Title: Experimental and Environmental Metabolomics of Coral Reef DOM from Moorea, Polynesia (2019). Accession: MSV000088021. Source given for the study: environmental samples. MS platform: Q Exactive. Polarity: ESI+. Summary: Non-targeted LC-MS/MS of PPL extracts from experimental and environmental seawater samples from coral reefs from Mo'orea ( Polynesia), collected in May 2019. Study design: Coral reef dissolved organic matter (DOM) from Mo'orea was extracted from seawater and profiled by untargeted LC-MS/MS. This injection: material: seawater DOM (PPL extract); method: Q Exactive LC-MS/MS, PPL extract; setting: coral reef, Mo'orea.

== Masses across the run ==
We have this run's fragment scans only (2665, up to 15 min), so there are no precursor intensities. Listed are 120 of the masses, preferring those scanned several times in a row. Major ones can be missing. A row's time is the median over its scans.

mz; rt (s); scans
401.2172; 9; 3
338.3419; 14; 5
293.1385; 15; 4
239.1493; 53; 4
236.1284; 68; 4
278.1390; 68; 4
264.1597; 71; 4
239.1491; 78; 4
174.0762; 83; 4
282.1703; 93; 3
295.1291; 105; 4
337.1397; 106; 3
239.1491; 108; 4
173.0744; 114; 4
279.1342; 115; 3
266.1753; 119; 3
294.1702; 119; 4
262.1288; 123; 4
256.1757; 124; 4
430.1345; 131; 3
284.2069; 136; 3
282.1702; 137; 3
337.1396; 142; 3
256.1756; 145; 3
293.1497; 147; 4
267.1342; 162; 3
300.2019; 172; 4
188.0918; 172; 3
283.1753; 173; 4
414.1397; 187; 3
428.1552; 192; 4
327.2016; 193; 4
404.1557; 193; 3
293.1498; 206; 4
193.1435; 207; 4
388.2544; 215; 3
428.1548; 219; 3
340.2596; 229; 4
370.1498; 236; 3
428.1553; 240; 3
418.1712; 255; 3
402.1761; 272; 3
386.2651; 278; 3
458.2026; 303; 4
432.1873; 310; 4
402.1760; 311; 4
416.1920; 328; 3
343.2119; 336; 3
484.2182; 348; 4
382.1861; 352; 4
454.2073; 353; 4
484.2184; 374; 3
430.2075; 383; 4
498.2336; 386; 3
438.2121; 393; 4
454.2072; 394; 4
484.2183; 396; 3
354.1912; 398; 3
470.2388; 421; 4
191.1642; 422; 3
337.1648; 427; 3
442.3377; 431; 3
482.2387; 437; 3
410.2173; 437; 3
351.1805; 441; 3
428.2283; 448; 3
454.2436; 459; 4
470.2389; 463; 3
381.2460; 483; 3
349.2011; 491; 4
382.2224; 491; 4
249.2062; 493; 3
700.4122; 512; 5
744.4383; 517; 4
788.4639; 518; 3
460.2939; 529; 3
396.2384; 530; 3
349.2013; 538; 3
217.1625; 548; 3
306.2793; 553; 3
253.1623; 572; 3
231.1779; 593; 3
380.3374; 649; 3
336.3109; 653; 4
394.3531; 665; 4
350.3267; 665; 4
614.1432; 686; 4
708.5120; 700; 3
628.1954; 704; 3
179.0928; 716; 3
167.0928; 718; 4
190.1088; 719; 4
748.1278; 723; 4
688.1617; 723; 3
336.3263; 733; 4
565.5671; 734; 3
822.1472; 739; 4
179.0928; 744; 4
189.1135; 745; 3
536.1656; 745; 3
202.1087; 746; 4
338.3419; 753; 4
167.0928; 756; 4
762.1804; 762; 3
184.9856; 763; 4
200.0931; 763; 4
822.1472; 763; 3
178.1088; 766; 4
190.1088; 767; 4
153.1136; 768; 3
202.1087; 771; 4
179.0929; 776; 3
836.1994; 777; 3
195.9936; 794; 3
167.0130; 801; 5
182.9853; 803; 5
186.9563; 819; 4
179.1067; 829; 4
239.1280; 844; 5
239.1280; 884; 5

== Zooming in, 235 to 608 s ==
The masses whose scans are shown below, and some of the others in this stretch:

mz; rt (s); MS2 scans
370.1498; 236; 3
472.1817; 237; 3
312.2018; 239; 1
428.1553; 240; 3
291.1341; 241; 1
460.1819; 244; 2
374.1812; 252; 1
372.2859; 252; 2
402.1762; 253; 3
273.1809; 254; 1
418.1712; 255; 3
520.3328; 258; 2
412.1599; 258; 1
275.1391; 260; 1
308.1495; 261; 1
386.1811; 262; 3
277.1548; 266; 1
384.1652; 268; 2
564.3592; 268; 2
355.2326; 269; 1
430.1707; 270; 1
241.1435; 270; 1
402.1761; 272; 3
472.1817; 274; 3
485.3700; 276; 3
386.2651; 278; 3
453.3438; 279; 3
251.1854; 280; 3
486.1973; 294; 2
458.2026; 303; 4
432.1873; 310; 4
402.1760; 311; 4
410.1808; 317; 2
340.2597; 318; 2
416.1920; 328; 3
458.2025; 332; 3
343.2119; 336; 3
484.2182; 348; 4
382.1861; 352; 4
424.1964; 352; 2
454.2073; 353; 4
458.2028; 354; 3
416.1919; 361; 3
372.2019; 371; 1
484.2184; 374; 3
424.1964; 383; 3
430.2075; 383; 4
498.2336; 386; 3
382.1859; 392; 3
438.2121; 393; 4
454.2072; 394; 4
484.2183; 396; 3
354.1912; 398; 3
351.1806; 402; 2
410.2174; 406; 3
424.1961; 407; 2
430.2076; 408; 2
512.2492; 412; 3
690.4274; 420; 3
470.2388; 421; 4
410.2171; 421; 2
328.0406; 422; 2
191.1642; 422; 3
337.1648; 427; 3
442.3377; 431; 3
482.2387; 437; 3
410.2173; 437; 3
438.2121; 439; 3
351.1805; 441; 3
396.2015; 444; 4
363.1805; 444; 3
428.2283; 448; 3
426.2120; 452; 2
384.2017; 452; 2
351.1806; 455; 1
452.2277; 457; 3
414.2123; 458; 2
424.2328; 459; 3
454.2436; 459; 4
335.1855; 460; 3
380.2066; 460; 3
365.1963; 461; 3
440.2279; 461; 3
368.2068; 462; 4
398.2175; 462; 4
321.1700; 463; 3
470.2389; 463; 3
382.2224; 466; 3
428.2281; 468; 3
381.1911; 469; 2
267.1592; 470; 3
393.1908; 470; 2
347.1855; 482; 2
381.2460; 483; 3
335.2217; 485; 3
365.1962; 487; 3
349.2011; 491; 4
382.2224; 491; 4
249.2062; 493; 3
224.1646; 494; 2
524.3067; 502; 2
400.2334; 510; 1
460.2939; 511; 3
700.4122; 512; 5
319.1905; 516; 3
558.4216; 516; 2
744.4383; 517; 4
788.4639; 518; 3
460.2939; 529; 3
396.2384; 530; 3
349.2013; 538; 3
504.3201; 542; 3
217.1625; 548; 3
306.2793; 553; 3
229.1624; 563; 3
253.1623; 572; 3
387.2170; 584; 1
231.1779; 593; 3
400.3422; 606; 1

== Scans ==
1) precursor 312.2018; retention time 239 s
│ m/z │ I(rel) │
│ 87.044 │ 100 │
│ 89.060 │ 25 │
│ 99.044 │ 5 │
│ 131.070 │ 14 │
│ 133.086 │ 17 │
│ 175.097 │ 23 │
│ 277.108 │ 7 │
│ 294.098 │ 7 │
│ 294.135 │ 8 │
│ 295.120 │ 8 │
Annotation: C13H30NO7+; most likely C13H26O7 as [M+NH4]+. No structure assigned. Confidence 0.93. Likely class: Organooxygen compounds.
Possible structures for C13H26O7 [M+NH4]+ (probability): 0.18 COCCOCCOCCOCCOCCOC(C)=O | 0.07 2-methoxy-1,4,7,10,13,16-hexaoxacyclooctadecane, COC1COCCOCCOCCOCCOCCO1 | 0.03 COCCOCCOCCOCCOCCOCC=O | 0.72 other
Peak assignments: 133.086 = C6H13O3+ loss of C7H17NO4 | 131.070 = C6H11O3+ | 99.044 = C5H7O2+ | 89.060 = C4H9O2+ | 87.044 = C4H7O2+

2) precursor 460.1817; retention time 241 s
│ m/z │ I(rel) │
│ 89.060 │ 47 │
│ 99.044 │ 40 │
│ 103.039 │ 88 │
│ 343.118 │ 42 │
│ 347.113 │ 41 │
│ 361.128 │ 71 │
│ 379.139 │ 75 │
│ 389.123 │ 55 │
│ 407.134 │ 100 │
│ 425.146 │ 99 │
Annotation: C20H30NO11+; most likely C20H26O11 as [M+NH4]+. No structure assigned. Confidence 0.90.
Peak assignments: 425.146 = C20H25O10+ loss of H2O + NH3 | 407.134 = C20H23O9+ loss of 2 H2O + NH3 | 389.123 = C20H21O8+ | 379.139 = C19H23O8+ | 361.128 = C19H21O7+ | 347.113 = C18H19O7+ | 343.118 = C19H19O6+ | 103.039 = C4H7O3+ | 99.044 = C5H7O2+ | 89.060 = C4H9O2+

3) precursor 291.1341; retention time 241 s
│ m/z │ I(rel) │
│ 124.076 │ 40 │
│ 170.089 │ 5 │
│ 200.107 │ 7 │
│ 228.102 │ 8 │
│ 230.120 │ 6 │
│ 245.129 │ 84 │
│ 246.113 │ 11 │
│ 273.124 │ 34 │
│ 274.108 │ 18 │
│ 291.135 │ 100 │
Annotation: Composition C15H19N2O4+; not identified further. Confidence 1.00.
Peak assignments: 291.135 = C15H19N2O4+ precursor | 274.108 = C15H16NO4+ loss of NH3 | 273.124 = C15H17N2O3+ loss of H2O | 246.113 = C14H16NO3+ loss of CH3NO | 245.129 = C14H17N2O2+ loss of CH2O2 | 228.102 = C14H14NO2+ loss of CH5NO2 | 200.107 = C13H14NO+ loss of C2H5NO3 | 124.076 = C7H10NO+ loss of C8H9NO3

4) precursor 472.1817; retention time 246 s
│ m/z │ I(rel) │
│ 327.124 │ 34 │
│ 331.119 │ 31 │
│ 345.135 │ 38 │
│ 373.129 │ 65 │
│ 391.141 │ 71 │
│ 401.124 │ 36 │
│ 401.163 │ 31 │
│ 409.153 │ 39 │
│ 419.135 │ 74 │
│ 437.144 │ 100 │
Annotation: C21H30NO11+; most likely C21H26O11 as [M+NH4]+. No structure assigned. Confidence 0.99.
Peak assignments: 437.144 = C21H25O10+ loss of H2O + NH3 | 419.135 = C21H23O9+ loss of 2 H2O + NH3 | 401.124 = C21H21O8+ | 373.129 = C20H21O7+

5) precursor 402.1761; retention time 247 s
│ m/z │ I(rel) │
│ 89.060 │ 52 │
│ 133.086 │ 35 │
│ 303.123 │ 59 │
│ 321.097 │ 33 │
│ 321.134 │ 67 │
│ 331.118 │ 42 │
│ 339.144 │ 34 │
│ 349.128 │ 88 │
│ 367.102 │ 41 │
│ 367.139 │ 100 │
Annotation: C18H28NO9+; most likely C18H24O9 as [M+NH4]+. No structure assigned. Confidence 1.00.
Peak assignments: 367.139 = C18H23O8+ loss of H2O + NH3 | 349.128 = C18H21O7+ loss of 2 H2O + NH3 | 339.144 = C17H23O7+ loss of CH5NO2 | 331.118 = C18H19O6+ | 321.134 = C17H21O6+ | 321.097 = C16H17O7+ | 303.123 = C17H19O5+ | 133.086 = C6H13O3+ | 89.060 = C4H9O2+

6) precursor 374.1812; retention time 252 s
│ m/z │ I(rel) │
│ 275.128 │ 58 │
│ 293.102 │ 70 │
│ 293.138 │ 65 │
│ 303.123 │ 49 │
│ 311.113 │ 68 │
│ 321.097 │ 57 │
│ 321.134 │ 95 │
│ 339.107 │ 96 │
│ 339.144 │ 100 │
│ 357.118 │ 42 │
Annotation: C17H28NO8+; most likely C17H24O8 as [M+NH4]+. No structure assigned. Confidence 0.96.
Peak assignments: 339.144 = C17H23O7+ loss of H2O + NH3 | 321.134 = C17H21O6+ loss of 2 H2O + NH3 | 311.113 = C15H19O7+ | 303.123 = C17H19O5+ | 293.138 = C16H21O5+ | 293.102 = C15H17O6+ | 275.128 = C16H19O4+

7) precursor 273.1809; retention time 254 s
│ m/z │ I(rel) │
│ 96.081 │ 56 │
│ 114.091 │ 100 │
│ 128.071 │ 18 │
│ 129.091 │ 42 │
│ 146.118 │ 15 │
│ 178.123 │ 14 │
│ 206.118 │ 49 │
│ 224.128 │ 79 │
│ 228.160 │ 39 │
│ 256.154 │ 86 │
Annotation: C13H25N2O4+; most likely C13H24N2O4 as [M+H]+. No structure assigned. Confidence 0.96. Likely class: Fatty Acyls.
Possible structures for C13H24N2O4 [M+H]+ (probability): 0.19 COC(=O)CCCCCNC(=O)CCCCC(N)=O (in silico) | 0.81 other
Peak assignments: 256.154 = C13H22NO4+ loss of NH3 | 228.160 = C12H22NO3+ loss of CH3NO | 224.128 = C12H18NO3+ | 206.118 = C12H16NO2+ | 178.123 = C11H16NO+ | 146.118 = C7H16NO2+ loss of C6H9NO2 | 129.091 = C7H13O2+ loss of C6H12N2O2 | 128.071 = C6H10NO2+ loss of C7H15NO2 | 114.091 = C6H12NO+ loss of C7H13NO3 | 96.081 = C6H10N+ loss of C7H15NO4

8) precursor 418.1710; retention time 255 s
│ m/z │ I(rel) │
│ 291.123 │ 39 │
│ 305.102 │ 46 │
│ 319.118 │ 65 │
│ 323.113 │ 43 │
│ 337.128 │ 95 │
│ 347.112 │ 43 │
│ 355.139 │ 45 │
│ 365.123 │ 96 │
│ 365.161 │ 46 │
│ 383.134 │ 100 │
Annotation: C18H28NO10+; most likely C18H24O10 as [M+NH4]+. No structure assigned. Confidence 0.96.
Peak assignments: 383.134 = C18H23O9+ loss of H2O + NH3 | 365.123 = C18H21O8+ loss of 2 H2O + NH3 | 355.139 = C17H23O8+ loss of CH5NO2 | 347.112 = C18H19O7+ | 337.128 = C17H21O7+ | 323.113 = C16H19O7+ | 319.118 = C17H19O6+ | 305.102 = C16H17O6+ | 291.123 = C16H19O5+

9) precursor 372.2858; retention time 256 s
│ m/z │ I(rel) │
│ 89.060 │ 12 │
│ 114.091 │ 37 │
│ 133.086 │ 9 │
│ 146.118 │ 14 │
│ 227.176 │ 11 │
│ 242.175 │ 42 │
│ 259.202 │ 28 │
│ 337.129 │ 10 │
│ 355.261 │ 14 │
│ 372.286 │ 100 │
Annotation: C19H38N3O4+; most likely C19H37N3O4 as [M+H]+. No structure assigned. Confidence 0.98.
Possible structures for C19H37N3O4 [M+H]+ (probability): 0.16 COC(=O)CCCCCNC(=O)CCCCCNC(=O)CCCCCN (in silico) | 0.84 other
Peak assignments: 372.286 = C19H38N3O4+ precursor | 259.202 = C13H27N2O3+ loss of C6H11NO | 242.175 = C13H24NO3+ loss of C6H14N2O | 227.176 = C12H23N2O2+ loss of C7H15NO2 | 146.118 = C7H16NO2+ | 114.091 = C6H12NO+

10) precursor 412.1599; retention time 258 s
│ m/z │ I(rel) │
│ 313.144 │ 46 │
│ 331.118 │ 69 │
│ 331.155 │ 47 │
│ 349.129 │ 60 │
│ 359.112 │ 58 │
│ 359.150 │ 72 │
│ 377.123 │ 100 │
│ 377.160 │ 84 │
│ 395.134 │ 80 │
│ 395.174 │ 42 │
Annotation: C19H26NO9+; most likely C19H22O9 as [M+NH4]+. No structure assigned. Confidence 0.91.
Peak assignments: 395.134 = C19H23O9+ loss of NH3 | 377.123 = C19H21O8+ loss of H2O + NH3 | 359.112 = C19H19O7+ loss of 2 H2O + NH3 | 349.129 = C18H21O7+ loss of CH5NO2 | 331.118 = C18H19O6+

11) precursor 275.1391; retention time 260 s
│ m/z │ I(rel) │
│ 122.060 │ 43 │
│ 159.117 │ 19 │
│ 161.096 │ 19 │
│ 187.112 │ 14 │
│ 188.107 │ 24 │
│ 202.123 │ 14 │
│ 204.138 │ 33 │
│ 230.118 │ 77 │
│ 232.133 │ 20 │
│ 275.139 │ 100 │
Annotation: Composition C15H19N2O3+; not identified further. Confidence 1.00.
Peak assignments: 275.139 = C15H19N2O3+ precursor | 232.133 = C14H18NO2+ loss of HNCO | 230.118 = C14H16NO2+ loss of CH3NO | 204.138 = C13H18NO+ loss of C2HNO2 | 202.123 = C13H16NO+ loss of C2H3NO2 | 188.107 = C12H14NO+ loss of C3H5NO2 | 187.112 = C13H15O+ loss of C2H4N2O2 | 161.096 = C11H13O+ loss of C4H6N2O2 | 159.117 = C12H15+ loss of C3H4N2O3 | 122.060 = C7H8NO+ loss of C8H11NO2

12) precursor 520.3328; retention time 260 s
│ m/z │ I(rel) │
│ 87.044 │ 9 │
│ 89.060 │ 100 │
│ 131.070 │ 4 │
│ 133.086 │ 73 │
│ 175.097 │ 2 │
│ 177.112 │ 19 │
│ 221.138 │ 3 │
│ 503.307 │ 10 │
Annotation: [M+NH4]+ of undecaethylene glycol (C22H46O12); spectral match. OCCOCCOCCOCCOCCOCCOCCOCCOCCOCCOCCO.
Peak assignments: 503.307 = C22H47O12+ loss of NH3 | 221.138 = C10H21O5+ | 177.112 = C8H17O4+ | 175.097 = C8H15O4+ | 133.086 = C6H13O3+ | 131.070 = C6H11O3+ | 89.060 = C4H9O2+ | 87.044 = C4H7O2+

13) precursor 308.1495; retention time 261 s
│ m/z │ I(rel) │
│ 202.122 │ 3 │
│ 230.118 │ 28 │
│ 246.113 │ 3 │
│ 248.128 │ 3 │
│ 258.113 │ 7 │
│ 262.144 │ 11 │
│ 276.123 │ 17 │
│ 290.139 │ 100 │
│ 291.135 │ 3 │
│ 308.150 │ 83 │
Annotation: C16H22NO5+; most likely C16H21NO5 as [M+H]+. No structure assigned. Confidence 0.98.
Peak assignments: 308.150 = C16H22NO5+ precursor | 290.139 = C16H20NO4+ loss of H2O | 276.123 = C15H18NO4+ loss of CH4O | 262.144 = C15H20NO3+ loss of CH2O2 | 258.113 = C15H16NO3+ | 230.118 = C14H16NO2+ loss of C2H6O3

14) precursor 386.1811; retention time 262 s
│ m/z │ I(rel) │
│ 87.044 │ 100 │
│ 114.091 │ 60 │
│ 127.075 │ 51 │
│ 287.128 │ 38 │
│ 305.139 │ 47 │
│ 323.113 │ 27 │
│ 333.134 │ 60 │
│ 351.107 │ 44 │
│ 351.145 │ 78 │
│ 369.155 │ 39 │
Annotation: Composition C18H28NO8+; not identified further. Confidence 1.00.
Peak assignments: 369.155 = C18H25O8+ loss of NH3 | 351.145 = C18H23O7+ loss of H2O + NH3 | 333.134 = C18H21O6+ loss of 2 H2O + NH3 | 323.113 = C16H19O7+ | 305.139 = C17H21O5+ | 287.128 = C17H19O4+ | 127.075 = C7H11O2+ | 87.044 = C4H7O2+

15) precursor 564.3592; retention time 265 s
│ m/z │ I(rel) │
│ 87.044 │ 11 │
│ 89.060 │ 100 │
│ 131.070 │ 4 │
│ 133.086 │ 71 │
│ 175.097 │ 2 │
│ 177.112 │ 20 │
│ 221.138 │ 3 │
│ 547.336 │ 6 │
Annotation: dodecaethylene glycol, C24H50O13, [M+NH4]+, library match (level 2). SMILES OCCOCCOCCOCCOCCOCCOCCOCCOCCOCCOCCOCCO. (Organic oxygen compounds / Organooxygen compounds).
Peak assignments: 221.138 = C10H21O5+ | 177.112 = C8H17O4+ | 175.097 = C8H15O4+ | 133.086 = C6H13O3+ | 131.070 = C6H11O3+ | 89.060 = C4H9O2+ | 87.044 = C4H7O2+

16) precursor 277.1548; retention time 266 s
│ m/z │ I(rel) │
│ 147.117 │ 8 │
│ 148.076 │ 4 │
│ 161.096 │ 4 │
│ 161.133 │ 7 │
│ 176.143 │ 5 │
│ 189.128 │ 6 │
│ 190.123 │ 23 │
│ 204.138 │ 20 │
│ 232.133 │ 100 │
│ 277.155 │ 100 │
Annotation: C15H21N2O3+; most likely C15H20N2O3 as [M+H]+. No structure assigned. Confidence 0.89.
Peak assignments: 277.155 = C15H21N2O3+ precursor | 232.133 = C14H18NO2+ loss of CH3NO | 204.138 = C13H18NO+ loss of C2H3NO2 | 190.123 = C12H16NO+ loss of C3H5NO2 | 189.128 = C13H17O+ loss of C2H4N2O2 | 176.143 = C12H18N+ loss of C3H3NO3 | 161.133 = C12H17+ loss of C3H4N2O3 | 161.096 = C11H13O+ loss of C4H8N2O2 | 147.117 = C11H15+ loss of C4H6N2O3

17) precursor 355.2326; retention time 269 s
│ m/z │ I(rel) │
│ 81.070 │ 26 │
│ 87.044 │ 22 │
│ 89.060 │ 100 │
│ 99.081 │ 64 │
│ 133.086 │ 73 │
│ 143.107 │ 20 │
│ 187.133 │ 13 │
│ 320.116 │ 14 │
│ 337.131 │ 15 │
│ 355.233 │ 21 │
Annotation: C16H35O8+; most likely C16H34O8 as [M+H]+. No structure assigned. Confidence 0.97.
Peak assignments: 355.233 = C16H35O8+ precursor | 187.133 = C10H19O3+ | 143.107 = C8H15O2+ | 133.086 = C6H13O3+ | 99.081 = C6H11O+ | 89.060 = C4H9O2+ | 87.044 = C4H7O2+ | 81.070 = C6H9+

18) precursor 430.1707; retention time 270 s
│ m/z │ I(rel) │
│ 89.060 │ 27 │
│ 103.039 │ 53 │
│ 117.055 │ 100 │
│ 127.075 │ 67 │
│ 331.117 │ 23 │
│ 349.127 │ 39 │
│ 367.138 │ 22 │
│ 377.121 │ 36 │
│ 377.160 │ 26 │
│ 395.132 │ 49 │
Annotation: C19H28NO10+; most likely C19H24O10 as [M+NH4]+. No structure assigned. Confidence 0.99.
Peak assignments: 127.075 = C7H11O2+ | 117.055 = C5H9O3+ | 103.039 = C4H7O3+ | 89.060 = C4H9O2+

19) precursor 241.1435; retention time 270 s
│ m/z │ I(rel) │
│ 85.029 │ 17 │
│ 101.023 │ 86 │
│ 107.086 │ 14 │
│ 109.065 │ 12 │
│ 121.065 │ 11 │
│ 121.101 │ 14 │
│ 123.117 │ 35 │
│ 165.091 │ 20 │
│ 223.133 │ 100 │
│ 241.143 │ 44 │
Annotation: C13H21O4+; most likely C13H20O4 as [M+H]+. No structure assigned. Confidence 0.95.
Peak assignments: 241.143 = C13H21O4+ precursor | 223.133 = C13H19O3+ loss of H2O | 165.091 = C10H13O2+ loss of C3H8O2 | 123.117 = C9H15+ loss of C4H6O4 | 121.101 = C9H13+ loss of C4H8O4 | 121.065 = C8H9O+ loss of C5H12O3 | 109.065 = C7H9O+ loss of C6H12O3 | 107.086 = C8H11+ loss of C5H10O4 | 101.023 = C4H5O3+ loss of C9H16O | 85.029 = C4H5O2+ loss of C9H16O2

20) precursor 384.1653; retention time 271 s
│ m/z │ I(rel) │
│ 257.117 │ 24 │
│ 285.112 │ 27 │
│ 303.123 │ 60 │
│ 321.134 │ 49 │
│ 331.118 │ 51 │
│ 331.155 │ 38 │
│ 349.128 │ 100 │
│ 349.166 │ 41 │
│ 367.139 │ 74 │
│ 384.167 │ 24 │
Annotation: Composition C18H26NO8+; not identified further. Confidence 1.00.
Peak assignments: 384.167 = C18H26NO8+ precursor | 367.139 = C18H23O8+ loss of NH3 | 349.128 = C18H21O7+ loss of H2O + NH3 | 331.118 = C18H19O6+ loss of 2 H2O + NH3 | 321.134 = C17H21O6+ loss of CH5NO2 | 303.123 = C17H19O5+ | 285.112 = C17H17O4+ | 257.117 = C16H17O3+

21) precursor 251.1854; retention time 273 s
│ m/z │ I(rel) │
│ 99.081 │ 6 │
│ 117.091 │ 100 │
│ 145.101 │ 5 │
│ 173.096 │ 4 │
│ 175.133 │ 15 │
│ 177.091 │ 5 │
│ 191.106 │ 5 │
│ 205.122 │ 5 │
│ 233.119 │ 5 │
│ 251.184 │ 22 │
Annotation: C12H27O5+; most likely C12H26O5 as [M+H]+. No structure assigned. Confidence 0.99. Likely class: Organooxygen compounds.
Peak assignments: 251.184 = C12H27O5+ precursor | 175.133 = C9H19O3+ loss of C3H8O2 | 117.091 = C6H13O2+ loss of C6H14O3 | 99.081 = C6H11O+

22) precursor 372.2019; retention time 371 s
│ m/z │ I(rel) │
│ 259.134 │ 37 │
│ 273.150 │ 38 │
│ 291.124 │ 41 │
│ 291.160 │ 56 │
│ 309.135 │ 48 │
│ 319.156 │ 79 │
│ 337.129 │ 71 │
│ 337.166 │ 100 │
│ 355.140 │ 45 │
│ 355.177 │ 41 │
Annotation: C18H30NO7+; most likely C18H26O7 as [M+NH4]+. No structure assigned.

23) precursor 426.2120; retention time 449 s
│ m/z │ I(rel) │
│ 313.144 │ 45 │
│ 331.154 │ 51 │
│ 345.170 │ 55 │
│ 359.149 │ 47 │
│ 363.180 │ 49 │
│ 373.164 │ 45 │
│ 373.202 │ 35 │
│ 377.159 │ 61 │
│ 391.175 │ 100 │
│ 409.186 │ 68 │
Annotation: C21H32NO8+; most likely C21H28O8 as [M+NH4]+. No structure assigned. Confidence 0.98.
Peak assignments: 409.186 = C21H29O8+ loss of NH3 | 391.175 = C21H27O7+ loss of H2O + NH3 | 373.164 = C21H25O6+ loss of 2 H2O + NH3 | 363.180 = C20H27O6+ loss of CH5NO2 | 359.149 = C20H23O6+ | 345.170 = C20H25O5+ | 331.154 = C19H23O5+ | 313.144 = C19H21O4+

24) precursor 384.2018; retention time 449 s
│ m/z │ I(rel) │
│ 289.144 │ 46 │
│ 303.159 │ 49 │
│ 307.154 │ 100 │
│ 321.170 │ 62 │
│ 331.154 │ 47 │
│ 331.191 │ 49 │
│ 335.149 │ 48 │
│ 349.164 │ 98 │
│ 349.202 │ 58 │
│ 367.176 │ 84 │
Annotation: C19H30NO7+; most likely C19H26O7 as [M+NH4]+. No structure assigned. Confidence 0.91.
Peak assignments: 367.176 = C19H27O7+ loss of NH3 | 349.164 = C19H25O6+ loss of H2O + NH3 | 335.149 = C18H23O6+ | 331.154 = C19H23O5+ loss of 2 H2O + NH3 | 321.170 = C18H25O5+ loss of CH5NO2 | 307.154 = C17H23O5+ loss of C2H7NO2 | 303.159 = C18H23O4+ | 289.144 = C17H21O4+

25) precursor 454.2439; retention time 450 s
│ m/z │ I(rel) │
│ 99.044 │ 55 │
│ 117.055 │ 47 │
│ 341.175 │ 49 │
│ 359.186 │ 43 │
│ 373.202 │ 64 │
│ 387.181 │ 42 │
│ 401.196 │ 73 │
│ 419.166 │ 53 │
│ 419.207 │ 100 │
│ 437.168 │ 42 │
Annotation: C23H36NO8+; most likely C23H32O8 as [M+NH4]+. No structure assigned. Confidence 0.98.
Peak assignments: 419.207 = C23H31O7+ loss of H2O + NH3 | 401.196 = C23H29O6+ loss of 2 H2O + NH3 | 387.181 = C22H27O6+ | 373.202 = C22H29O5+ | 359.186 = C21H27O5+ | 341.175 = C21H25O4+ | 117.055 = C5H9O3+ | 99.044 = C5H7O2+

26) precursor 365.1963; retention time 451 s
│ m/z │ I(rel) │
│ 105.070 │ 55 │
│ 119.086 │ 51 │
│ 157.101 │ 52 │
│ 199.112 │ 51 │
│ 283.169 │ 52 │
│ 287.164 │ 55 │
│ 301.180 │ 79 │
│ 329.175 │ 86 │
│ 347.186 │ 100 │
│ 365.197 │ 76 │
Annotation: Composition C20H29O6+; not identified further. Confidence 1.00.
Peak assignments: 365.197 = C20H29O6+ precursor | 347.186 = C20H27O5+ loss of H2O | 329.175 = C20H25O4+ loss of 2 H2O | 301.180 = C19H25O3+ loss of CH2O2 + H2O | 287.164 = C18H23O3+ loss of C2H6O3 | 283.169 = C19H23O2+ | 199.112 = C14H15O+ loss of C6H14O5 | 157.101 = C12H13+ | 119.086 = C9H11+ | 105.070 = C8H9+

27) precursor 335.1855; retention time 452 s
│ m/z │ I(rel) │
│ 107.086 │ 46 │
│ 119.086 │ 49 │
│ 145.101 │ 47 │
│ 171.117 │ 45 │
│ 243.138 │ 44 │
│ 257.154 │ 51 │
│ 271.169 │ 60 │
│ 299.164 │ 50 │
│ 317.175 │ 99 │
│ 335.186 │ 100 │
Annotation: Composition C19H27O5+; not identified further. Confidence 1.00.
Peak assignments: 335.186 = C19H27O5+ precursor | 317.175 = C19H25O4+ loss of H2O | 299.164 = C19H23O3+ loss of 2 H2O | 271.169 = C18H23O2+ loss of CH2O2 + H2O | 257.154 = C17H21O2+ loss of C2H6O3 | 243.138 = C16H19O2+ loss of C3H8O3 | 171.117 = C13H15+ loss of C6H12O5 | 145.101 = C11H13+ loss of C8H14O5 | 119.086 = C9H11+ | 107.086 = C8H11+

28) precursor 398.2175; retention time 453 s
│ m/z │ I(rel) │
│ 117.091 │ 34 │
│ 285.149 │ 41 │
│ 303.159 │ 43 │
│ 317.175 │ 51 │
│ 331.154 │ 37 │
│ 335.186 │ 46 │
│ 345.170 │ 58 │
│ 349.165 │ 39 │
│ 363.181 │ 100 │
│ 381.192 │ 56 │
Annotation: C20H32NO7+; most likely C20H28O7 as [M+NH4]+. No structure assigned. Confidence 0.97.
Peak assignments: 381.192 = C20H29O7+ loss of NH3 | 363.181 = C20H27O6+ loss of H2O + NH3 | 349.165 = C19H25O6+ | 345.170 = C20H25O5+ loss of 2 H2O + NH3 | 335.186 = C19H27O5+ loss of CH5NO2 | 331.154 = C19H23O5+ | 317.175 = C19H25O4+ | 303.159 = C18H23O4+ | 285.149 = C18H21O3+ | 117.091 = C6H13O2+

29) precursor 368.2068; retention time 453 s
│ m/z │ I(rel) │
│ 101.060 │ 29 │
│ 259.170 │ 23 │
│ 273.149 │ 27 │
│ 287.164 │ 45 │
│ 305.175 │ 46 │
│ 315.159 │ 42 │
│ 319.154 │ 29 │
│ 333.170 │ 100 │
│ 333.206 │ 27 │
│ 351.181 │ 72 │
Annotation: C19H30NO6+; most likely C19H26O6 as [M+NH4]+. No structure assigned. Confidence 0.99.
Peak assignments: 351.181 = C19H27O6+ loss of NH3 | 333.170 = C19H25O5+ loss of H2O + NH3 | 319.154 = C18H23O5+ | 315.159 = C19H23O4+ loss of 2 H2O + NH3 | 305.175 = C18H25O4+ loss of CH5NO2 | 287.164 = C18H23O3+ | 273.149 = C17H21O3+ | 259.170 = C17H23O2+ loss of C2H7NO4 | 101.060 = C5H9O2+

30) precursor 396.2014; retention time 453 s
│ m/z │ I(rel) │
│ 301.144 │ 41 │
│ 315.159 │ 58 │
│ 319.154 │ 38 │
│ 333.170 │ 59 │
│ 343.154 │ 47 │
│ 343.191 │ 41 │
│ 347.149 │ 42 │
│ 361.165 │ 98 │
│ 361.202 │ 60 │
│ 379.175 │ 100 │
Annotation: C20H30NO7+; most likely C20H26O7 as [M+NH4]+. No structure assigned. Confidence 0.98.
Peak assignments: 379.175 = C20H27O7+ loss of NH3 | 361.165 = C20H25O6+ loss of H2O + NH3 | 347.149 = C19H23O6+ | 343.154 = C20H23O5+ loss of 2 H2O + NH3 | 333.170 = C19H25O5+ loss of CH5NO2 | 319.154 = C18H23O5+ loss of C2H7NO2 | 315.159 = C19H23O4+ | 301.144 = C18H21O4+

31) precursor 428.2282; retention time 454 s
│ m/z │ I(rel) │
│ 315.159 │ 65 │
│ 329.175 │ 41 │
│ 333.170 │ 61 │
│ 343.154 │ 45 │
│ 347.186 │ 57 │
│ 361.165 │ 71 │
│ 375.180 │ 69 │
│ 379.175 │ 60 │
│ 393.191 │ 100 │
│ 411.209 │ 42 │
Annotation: C21H34NO8+; most likely C21H30O8 as [M+NH4]+. No structure assigned. Confidence 0.97.
Peak assignments: 393.191 = C21H29O7+ loss of H2O + NH3 | 379.175 = C20H27O7+ | 375.180 = C21H27O6+ loss of 2 H2O + NH3 | 361.165 = C20H25O6+ | 347.186 = C20H27O5+ | 343.154 = C20H23O5+ | 333.170 = C19H25O5+ | 329.175 = C20H25O4+ | 315.159 = C19H23O4+

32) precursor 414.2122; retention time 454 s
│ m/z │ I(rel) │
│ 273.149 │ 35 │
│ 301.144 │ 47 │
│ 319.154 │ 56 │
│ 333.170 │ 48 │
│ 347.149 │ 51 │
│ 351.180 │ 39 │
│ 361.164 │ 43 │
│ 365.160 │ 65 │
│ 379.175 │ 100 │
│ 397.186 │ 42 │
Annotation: C20H32NO8+; most likely C20H28O8 as [M+NH4]+. No structure assigned. Confidence 0.96.
Peak assignments: 397.186 = C20H29O8+ loss of NH3 | 379.175 = C20H27O7+ loss of H2O + NH3 | 365.160 = C19H25O7+ | 361.164 = C20H25O6+ loss of 2 H2O + NH3 | 351.180 = C19H27O6+ loss of CH5NO2 | 347.149 = C19H23O6+ | 333.170 = C19H25O5+ | 319.154 = C18H23O5+ | 301.144 = C18H21O4+ | 273.149 = C17H21O3+

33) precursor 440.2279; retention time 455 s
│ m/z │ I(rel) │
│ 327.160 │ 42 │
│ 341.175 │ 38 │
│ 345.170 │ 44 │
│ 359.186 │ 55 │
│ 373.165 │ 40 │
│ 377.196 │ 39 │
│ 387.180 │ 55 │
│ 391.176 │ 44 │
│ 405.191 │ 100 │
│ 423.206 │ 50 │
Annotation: C22H34NO8+; most likely C22H30O8 as [M+NH4]+. No structure assigned. Confidence 0.99.
Peak assignments: 405.191 = C22H29O7+ loss of H2O + NH3 | 391.176 = C21H27O7+ | 387.180 = C22H27O6+ loss of 2 H2O + NH3 | 377.196 = C21H29O6+ loss of CH5NO2 | 373.165 = C21H25O6+ | 359.186 = C21H27O5+ | 345.170 = C20H25O5+ | 341.175 = C21H25O4+ | 327.160 = C20H23O4+

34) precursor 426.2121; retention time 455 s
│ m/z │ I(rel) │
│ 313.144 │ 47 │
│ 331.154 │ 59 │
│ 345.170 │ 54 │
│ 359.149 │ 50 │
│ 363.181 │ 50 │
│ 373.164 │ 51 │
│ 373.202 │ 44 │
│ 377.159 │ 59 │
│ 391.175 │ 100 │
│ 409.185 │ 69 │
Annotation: C21H32NO8+; most likely C21H28O8 as [M+NH4]+. No structure assigned. Confidence 0.98.
Peak assignments: 409.185 = C21H29O8+ loss of NH3 | 391.175 = C21H27O7+ loss of H2O + NH3 | 377.159 = C20H25O7+ | 373.164 = C21H25O6+ loss of 2 H2O + NH3 | 363.181 = C20H27O6+ loss of CH5NO2 | 359.149 = C20H23O6+ | 345.170 = C20H25O5+ | 331.154 = C19H23O5+ | 313.144 = C19H21O4+

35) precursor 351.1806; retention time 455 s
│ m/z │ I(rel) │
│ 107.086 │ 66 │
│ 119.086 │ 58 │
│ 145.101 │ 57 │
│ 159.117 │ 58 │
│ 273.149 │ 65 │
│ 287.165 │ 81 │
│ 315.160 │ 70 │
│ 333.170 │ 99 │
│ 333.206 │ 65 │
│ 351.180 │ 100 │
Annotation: Composition C19H27O6+; not identified further. Confidence 1.00.
Peak assignments: 351.180 = C19H27O6+ precursor | 333.170 = C19H25O5+ loss of H2O | 315.160 = C19H23O4+ loss of 2 H2O | 287.165 = C18H23O3+ loss of CH2O2 + H2O | 273.149 = C17H21O3+ loss of C2H6O3 | 159.117 = C12H15+ loss of C7H12O6 | 145.101 = C11H13+ | 119.086 = C9H11+ | 107.086 = C8H11+

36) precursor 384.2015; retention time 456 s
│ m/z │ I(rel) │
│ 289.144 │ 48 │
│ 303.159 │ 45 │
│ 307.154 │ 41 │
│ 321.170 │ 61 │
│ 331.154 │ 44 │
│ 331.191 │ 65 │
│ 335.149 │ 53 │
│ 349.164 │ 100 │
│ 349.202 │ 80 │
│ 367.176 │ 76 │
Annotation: C19H30NO7+; most likely C19H26O7 as [M+NH4]+. No structure assigned. Confidence 0.98.
Peak assignments: 367.176 = C19H27O7+ loss of NH3 | 349.164 = C19H25O6+ loss of H2O + NH3 | 335.149 = C18H23O6+ | 331.154 = C19H23O5+ loss of 2 H2O + NH3 | 321.170 = C18H25O5+ loss of CH5NO2 | 307.154 = C17H23O5+ loss of C2H7NO2 | 303.159 = C18H23O4+ | 289.144 = C17H21O4+

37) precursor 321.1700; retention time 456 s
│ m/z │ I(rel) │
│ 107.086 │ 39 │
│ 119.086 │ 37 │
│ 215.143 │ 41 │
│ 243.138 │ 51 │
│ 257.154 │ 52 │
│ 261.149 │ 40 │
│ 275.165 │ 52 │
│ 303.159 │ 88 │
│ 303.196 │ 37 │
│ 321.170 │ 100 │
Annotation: Composition C18H25O5+; not identified further. Confidence 1.00.
Peak assignments: 321.170 = C18H25O5+ precursor | 303.159 = C18H23O4+ loss of H2O | 275.165 = C17H23O3+ loss of CH2O2 | 261.149 = C16H21O3+ loss of C2H4O2 | 257.154 = C17H21O2+ loss of CH2O2 + H2O | 243.138 = C16H19O2+ loss of C2H6O3 | 215.143 = C15H19O+ loss of C3H6O4 | 119.086 = C9H11+ | 107.086 = C8H11+

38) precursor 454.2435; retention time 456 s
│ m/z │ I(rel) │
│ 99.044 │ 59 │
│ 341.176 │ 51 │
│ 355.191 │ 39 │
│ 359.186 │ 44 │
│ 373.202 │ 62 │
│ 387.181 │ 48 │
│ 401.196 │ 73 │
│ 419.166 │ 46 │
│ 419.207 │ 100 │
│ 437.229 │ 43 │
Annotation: C23H36NO8+; most likely C23H32O8 as [M+NH4]+. No structure assigned. Confidence 0.93.
Peak assignments: 419.207 = C23H31O7+ loss of H2O + NH3 | 401.196 = C23H29O6+ loss of 2 H2O + NH3 | 387.181 = C22H27O6+ | 373.202 = C22H29O5+ | 359.186 = C21H27O5+ | 355.191 = C22H27O4+ | 341.176 = C21H25O4+ | 99.044 = C5H7O2+

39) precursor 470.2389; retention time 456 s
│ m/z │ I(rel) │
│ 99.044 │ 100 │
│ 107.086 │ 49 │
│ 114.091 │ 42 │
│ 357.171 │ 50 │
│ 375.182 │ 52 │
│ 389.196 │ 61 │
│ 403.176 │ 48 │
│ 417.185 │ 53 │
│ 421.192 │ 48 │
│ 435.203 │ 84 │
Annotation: Composition C23H36NO9+; not identified further. Confidence 1.00.
Peak assignments: 435.203 = C23H31O8+ loss of H2O + NH3 | 403.176 = C22H27O7+ | 389.196 = C22H29O6+ | 375.182 = C21H27O6+ | 357.171 = C21H25O5+ | 107.086 = C8H11+ | 99.044 = C5H7O2+

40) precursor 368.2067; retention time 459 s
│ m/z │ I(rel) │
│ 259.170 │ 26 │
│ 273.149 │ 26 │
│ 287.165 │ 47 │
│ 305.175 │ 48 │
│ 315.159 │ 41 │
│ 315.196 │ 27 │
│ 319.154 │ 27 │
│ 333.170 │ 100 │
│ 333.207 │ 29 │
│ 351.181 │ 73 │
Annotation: C19H30NO6+; most likely C19H26O6 as [M+NH4]+. No structure assigned. Confidence 0.99.
Peak assignments: 351.181 = C19H27O6+ loss of NH3 | 333.170 = C19H25O5+ loss of H2O + NH3 | 319.154 = C18H23O5+ | 315.159 = C19H23O4+ loss of 2 H2O + NH3 | 305.175 = C18H25O4+ loss of CH5NO2 | 287.165 = C18H23O3+ | 273.149 = C17H21O3+ | 259.170 = C17H23O2+ loss of C2H7NO4

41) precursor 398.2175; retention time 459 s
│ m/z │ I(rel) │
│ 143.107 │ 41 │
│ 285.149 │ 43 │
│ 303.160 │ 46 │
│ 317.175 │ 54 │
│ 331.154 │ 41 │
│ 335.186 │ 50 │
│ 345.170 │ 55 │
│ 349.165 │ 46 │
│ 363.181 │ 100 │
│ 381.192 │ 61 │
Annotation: Composition C20H32NO7+; not identified further. Confidence 1.00.
Peak assignments: 381.192 = C20H29O7+ loss of NH3 | 363.181 = C20H27O6+ loss of H2O + NH3 | 349.165 = C19H25O6+ | 345.170 = C20H25O5+ loss of 2 H2O + NH3 | 335.186 = C19H27O5+ loss of CH5NO2 | 331.154 = C19H23O5+ | 317.175 = C19H25O4+ | 303.160 = C18H23O4+ | 285.149 = C18H21O3+ | 143.107 = C8H15O2+

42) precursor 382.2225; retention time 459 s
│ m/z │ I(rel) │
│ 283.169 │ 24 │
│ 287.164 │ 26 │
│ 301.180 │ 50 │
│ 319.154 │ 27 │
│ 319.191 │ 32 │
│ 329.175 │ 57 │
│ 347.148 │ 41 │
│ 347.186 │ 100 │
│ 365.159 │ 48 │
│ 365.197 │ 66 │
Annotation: C20H32NO6+; most likely C20H28O6 as [M+NH4]+. No structure assigned. Confidence 0.98.
Peak assignments: 365.197 = C20H29O6+ loss of NH3 | 347.186 = C20H27O5+ loss of H2O + NH3 | 329.175 = C20H25O4+ loss of 2 H2O + NH3 | 319.191 = C19H27O4+ loss of CH5NO2 | 319.154 = C18H23O5+ | 301.180 = C19H25O3+ | 287.164 = C18H23O3+ | 283.169 = C19H23O2+

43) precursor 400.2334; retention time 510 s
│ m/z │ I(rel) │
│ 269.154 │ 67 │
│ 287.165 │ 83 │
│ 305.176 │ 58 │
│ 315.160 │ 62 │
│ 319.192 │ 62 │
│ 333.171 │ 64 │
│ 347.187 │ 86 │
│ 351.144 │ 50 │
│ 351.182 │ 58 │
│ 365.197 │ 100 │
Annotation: C20H34NO7+; most likely C20H30O7 as [M+NH4]+. No structure assigned. Confidence 0.99.
Peak assignments: 347.187 = C20H27O5+ loss of 2 H2O + NH3 | 333.171 = C19H25O5+ | 315.160 = C19H23O4+ | 287.165 = C18H23O3+ | 269.154 = C18H21O2+

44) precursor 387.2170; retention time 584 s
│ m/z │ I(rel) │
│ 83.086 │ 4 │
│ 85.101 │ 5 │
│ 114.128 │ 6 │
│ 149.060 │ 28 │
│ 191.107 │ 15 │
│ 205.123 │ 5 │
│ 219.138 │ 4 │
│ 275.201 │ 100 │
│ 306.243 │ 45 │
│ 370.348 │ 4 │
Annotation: Best ion formula, uncertain: C23H31O5+. Confidence 0.85.
Peak assignments: 275.201 = C18H27O2+ loss of C5H4O3 | 205.123 = C13H17O2+ loss of C10H14O3 | 191.107 = C12H15O2+ loss of C11H16O3 | 149.060 = C9H9O2+ | 85.101 = C6H13+ | 83.086 = C6H11+

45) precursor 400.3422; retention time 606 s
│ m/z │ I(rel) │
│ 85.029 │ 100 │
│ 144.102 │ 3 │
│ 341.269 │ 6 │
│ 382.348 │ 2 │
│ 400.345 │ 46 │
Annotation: Composition C23H46NO4+; not identified further. Confidence 1.00. Likely class: Fatty Acyls.
Peak assignments: 400.345 = C23H46NO4+ precursor | 341.269 = C20H37O4+ loss of C3H9N | 85.029 = C4H5O2+

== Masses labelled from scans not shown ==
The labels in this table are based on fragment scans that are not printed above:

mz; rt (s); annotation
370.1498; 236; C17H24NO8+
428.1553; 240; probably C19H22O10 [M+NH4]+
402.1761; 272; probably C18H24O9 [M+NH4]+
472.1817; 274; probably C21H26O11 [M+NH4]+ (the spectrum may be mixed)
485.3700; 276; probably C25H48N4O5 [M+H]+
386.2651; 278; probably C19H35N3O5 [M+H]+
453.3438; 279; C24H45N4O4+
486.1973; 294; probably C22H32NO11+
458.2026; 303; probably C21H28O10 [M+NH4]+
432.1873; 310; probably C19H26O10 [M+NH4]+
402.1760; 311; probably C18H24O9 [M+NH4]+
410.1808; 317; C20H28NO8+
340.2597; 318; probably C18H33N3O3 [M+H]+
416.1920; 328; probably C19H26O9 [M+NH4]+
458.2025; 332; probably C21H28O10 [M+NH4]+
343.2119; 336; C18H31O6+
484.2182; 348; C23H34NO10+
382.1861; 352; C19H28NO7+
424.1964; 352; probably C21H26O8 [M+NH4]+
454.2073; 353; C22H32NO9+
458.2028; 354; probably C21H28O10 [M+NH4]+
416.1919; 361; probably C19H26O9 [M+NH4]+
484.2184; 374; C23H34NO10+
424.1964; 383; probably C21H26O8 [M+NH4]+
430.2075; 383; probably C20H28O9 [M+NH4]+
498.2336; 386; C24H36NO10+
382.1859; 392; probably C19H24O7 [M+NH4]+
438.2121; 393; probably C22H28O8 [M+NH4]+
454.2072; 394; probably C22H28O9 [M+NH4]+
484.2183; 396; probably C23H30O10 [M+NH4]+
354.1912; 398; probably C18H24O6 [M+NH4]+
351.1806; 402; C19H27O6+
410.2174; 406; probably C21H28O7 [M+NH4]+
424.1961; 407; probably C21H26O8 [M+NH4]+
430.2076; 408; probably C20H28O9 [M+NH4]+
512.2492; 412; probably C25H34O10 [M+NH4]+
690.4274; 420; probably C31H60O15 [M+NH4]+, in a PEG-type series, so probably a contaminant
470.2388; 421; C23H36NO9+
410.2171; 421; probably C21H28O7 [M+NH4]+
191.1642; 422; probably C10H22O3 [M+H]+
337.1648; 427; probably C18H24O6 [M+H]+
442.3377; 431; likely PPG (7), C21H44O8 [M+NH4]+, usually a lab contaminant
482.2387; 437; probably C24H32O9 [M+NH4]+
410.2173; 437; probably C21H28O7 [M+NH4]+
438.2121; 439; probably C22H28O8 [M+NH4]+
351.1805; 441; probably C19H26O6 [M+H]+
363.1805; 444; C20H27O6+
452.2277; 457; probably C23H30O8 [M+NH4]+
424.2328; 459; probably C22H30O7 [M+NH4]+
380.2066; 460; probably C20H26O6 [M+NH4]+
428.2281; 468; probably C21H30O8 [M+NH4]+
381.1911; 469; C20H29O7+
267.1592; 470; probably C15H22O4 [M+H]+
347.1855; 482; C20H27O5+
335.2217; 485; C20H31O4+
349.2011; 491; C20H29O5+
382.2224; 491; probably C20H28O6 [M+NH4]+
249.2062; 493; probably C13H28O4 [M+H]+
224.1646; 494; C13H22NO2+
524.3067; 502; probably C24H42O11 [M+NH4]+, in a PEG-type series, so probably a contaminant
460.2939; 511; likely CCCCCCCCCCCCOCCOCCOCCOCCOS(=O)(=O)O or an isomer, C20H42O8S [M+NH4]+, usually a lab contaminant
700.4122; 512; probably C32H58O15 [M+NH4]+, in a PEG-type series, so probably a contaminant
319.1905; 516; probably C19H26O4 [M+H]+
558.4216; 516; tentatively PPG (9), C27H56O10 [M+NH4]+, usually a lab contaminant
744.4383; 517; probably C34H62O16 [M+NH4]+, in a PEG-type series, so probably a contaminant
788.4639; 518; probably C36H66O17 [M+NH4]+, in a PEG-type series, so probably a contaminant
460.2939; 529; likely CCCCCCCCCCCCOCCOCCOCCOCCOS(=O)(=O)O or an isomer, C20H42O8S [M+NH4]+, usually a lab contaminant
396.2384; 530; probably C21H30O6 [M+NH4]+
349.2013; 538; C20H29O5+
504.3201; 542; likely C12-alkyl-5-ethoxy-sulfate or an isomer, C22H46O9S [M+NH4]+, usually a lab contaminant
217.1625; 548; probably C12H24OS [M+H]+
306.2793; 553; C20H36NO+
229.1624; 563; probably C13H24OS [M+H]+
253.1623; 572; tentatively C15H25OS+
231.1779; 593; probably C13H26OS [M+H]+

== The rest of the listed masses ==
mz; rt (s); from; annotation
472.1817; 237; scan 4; probably C21H26O11 [M+NH4]+
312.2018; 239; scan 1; probably C13H26O7 [M+NH4]+
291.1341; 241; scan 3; C15H19N2O4+
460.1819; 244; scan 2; probably C20H26O11 [M+NH4]+
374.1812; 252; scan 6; probably C17H24O8 [M+NH4]+
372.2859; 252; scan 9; probably C19H37N3O4 [M+H]+
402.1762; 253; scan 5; probably C18H24O9 [M+NH4]+
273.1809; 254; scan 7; probably C13H24N2O4 [M+H]+
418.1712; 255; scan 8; probably C18H24O10 [M+NH4]+
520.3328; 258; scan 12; putatively undecaethylene glycol, C22H46O12 [M+NH4]+, usually a lab contaminant
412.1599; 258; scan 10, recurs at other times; probably C19H22O9 [M+NH4]+ (perhaps background, or a peak's tail)
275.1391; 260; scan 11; C15H19N2O3+
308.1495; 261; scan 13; probably C16H21NO5 [M+H]+
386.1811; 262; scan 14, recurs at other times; C18H28NO8+ (perhaps background, or a peak's tail)
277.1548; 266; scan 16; probably C15H20N2O3 [M+H]+
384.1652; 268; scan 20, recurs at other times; C18H26NO8+ (perhaps background, or a peak's tail)
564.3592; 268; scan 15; putatively dodecaethylene glycol, C24H50O13 [M+NH4]+, usually a lab contaminant
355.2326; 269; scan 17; probably C16H34O8 [M+H]+
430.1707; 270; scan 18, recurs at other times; probably C19H24O10 [M+NH4]+ (perhaps background, or a peak's tail)
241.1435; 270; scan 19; probably C13H20O4 [M+H]+
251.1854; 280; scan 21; probably C12H26O5 [M+H]+
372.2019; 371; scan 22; probably C18H26O7 [M+NH4]+
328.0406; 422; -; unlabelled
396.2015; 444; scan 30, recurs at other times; probably C20H26O7 [M+NH4]+ (perhaps background, or a peak's tail)
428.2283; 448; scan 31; probably C21H30O8 [M+NH4]+
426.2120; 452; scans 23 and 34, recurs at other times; probably C21H28O8 [M+NH4]+ (perhaps background, or a peak's tail)
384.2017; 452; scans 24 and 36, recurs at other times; probably C19H26O7 [M+NH4]+ (perhaps background, or a peak's tail)
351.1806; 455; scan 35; C19H27O6+
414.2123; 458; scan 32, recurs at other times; probably C20H28O8 [M+NH4]+ (perhaps background, or a peak's tail)
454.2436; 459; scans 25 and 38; probably C23H32O8 [M+NH4]+
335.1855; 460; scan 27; C19H27O5+
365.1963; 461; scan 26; C20H29O6+
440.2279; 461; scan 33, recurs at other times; probably C22H30O8 [M+NH4]+ (perhaps background, or a peak's tail)
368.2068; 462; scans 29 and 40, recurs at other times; probably C19H26O6 [M+NH4]+ (perhaps background, or a peak's tail)
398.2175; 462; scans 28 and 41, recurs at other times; probably C20H28O7 [M+NH4]+ (perhaps background, or a peak's tail)
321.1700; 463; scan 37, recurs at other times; C18H25O5+ (perhaps background, or a peak's tail)
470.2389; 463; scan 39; C23H36NO9+
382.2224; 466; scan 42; probably C20H28O6 [M+NH4]+
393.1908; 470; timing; probably [M+H-H2O]+ of the molecule that gives 428.2281 (C21H30O8)
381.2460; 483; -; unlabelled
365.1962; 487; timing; probably [M+H]+ of the molecule that gives 382.2224 (C20H28O6)
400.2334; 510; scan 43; probably C20H30O7 [M+NH4]+
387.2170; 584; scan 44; tentatively C23H31O5+
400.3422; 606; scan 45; C23H46NO4+

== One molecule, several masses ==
- At 468 s, 2 masses probably come from one molecule, C21H30O8: 428.2281 [M+NH4]+ and 393.1908 [M+H-H2O]+.
- At 491 s, 2 masses probably come from one molecule, C20H28O6: 382.2224 [M+NH4]+ and 365.1962 [M+H]+.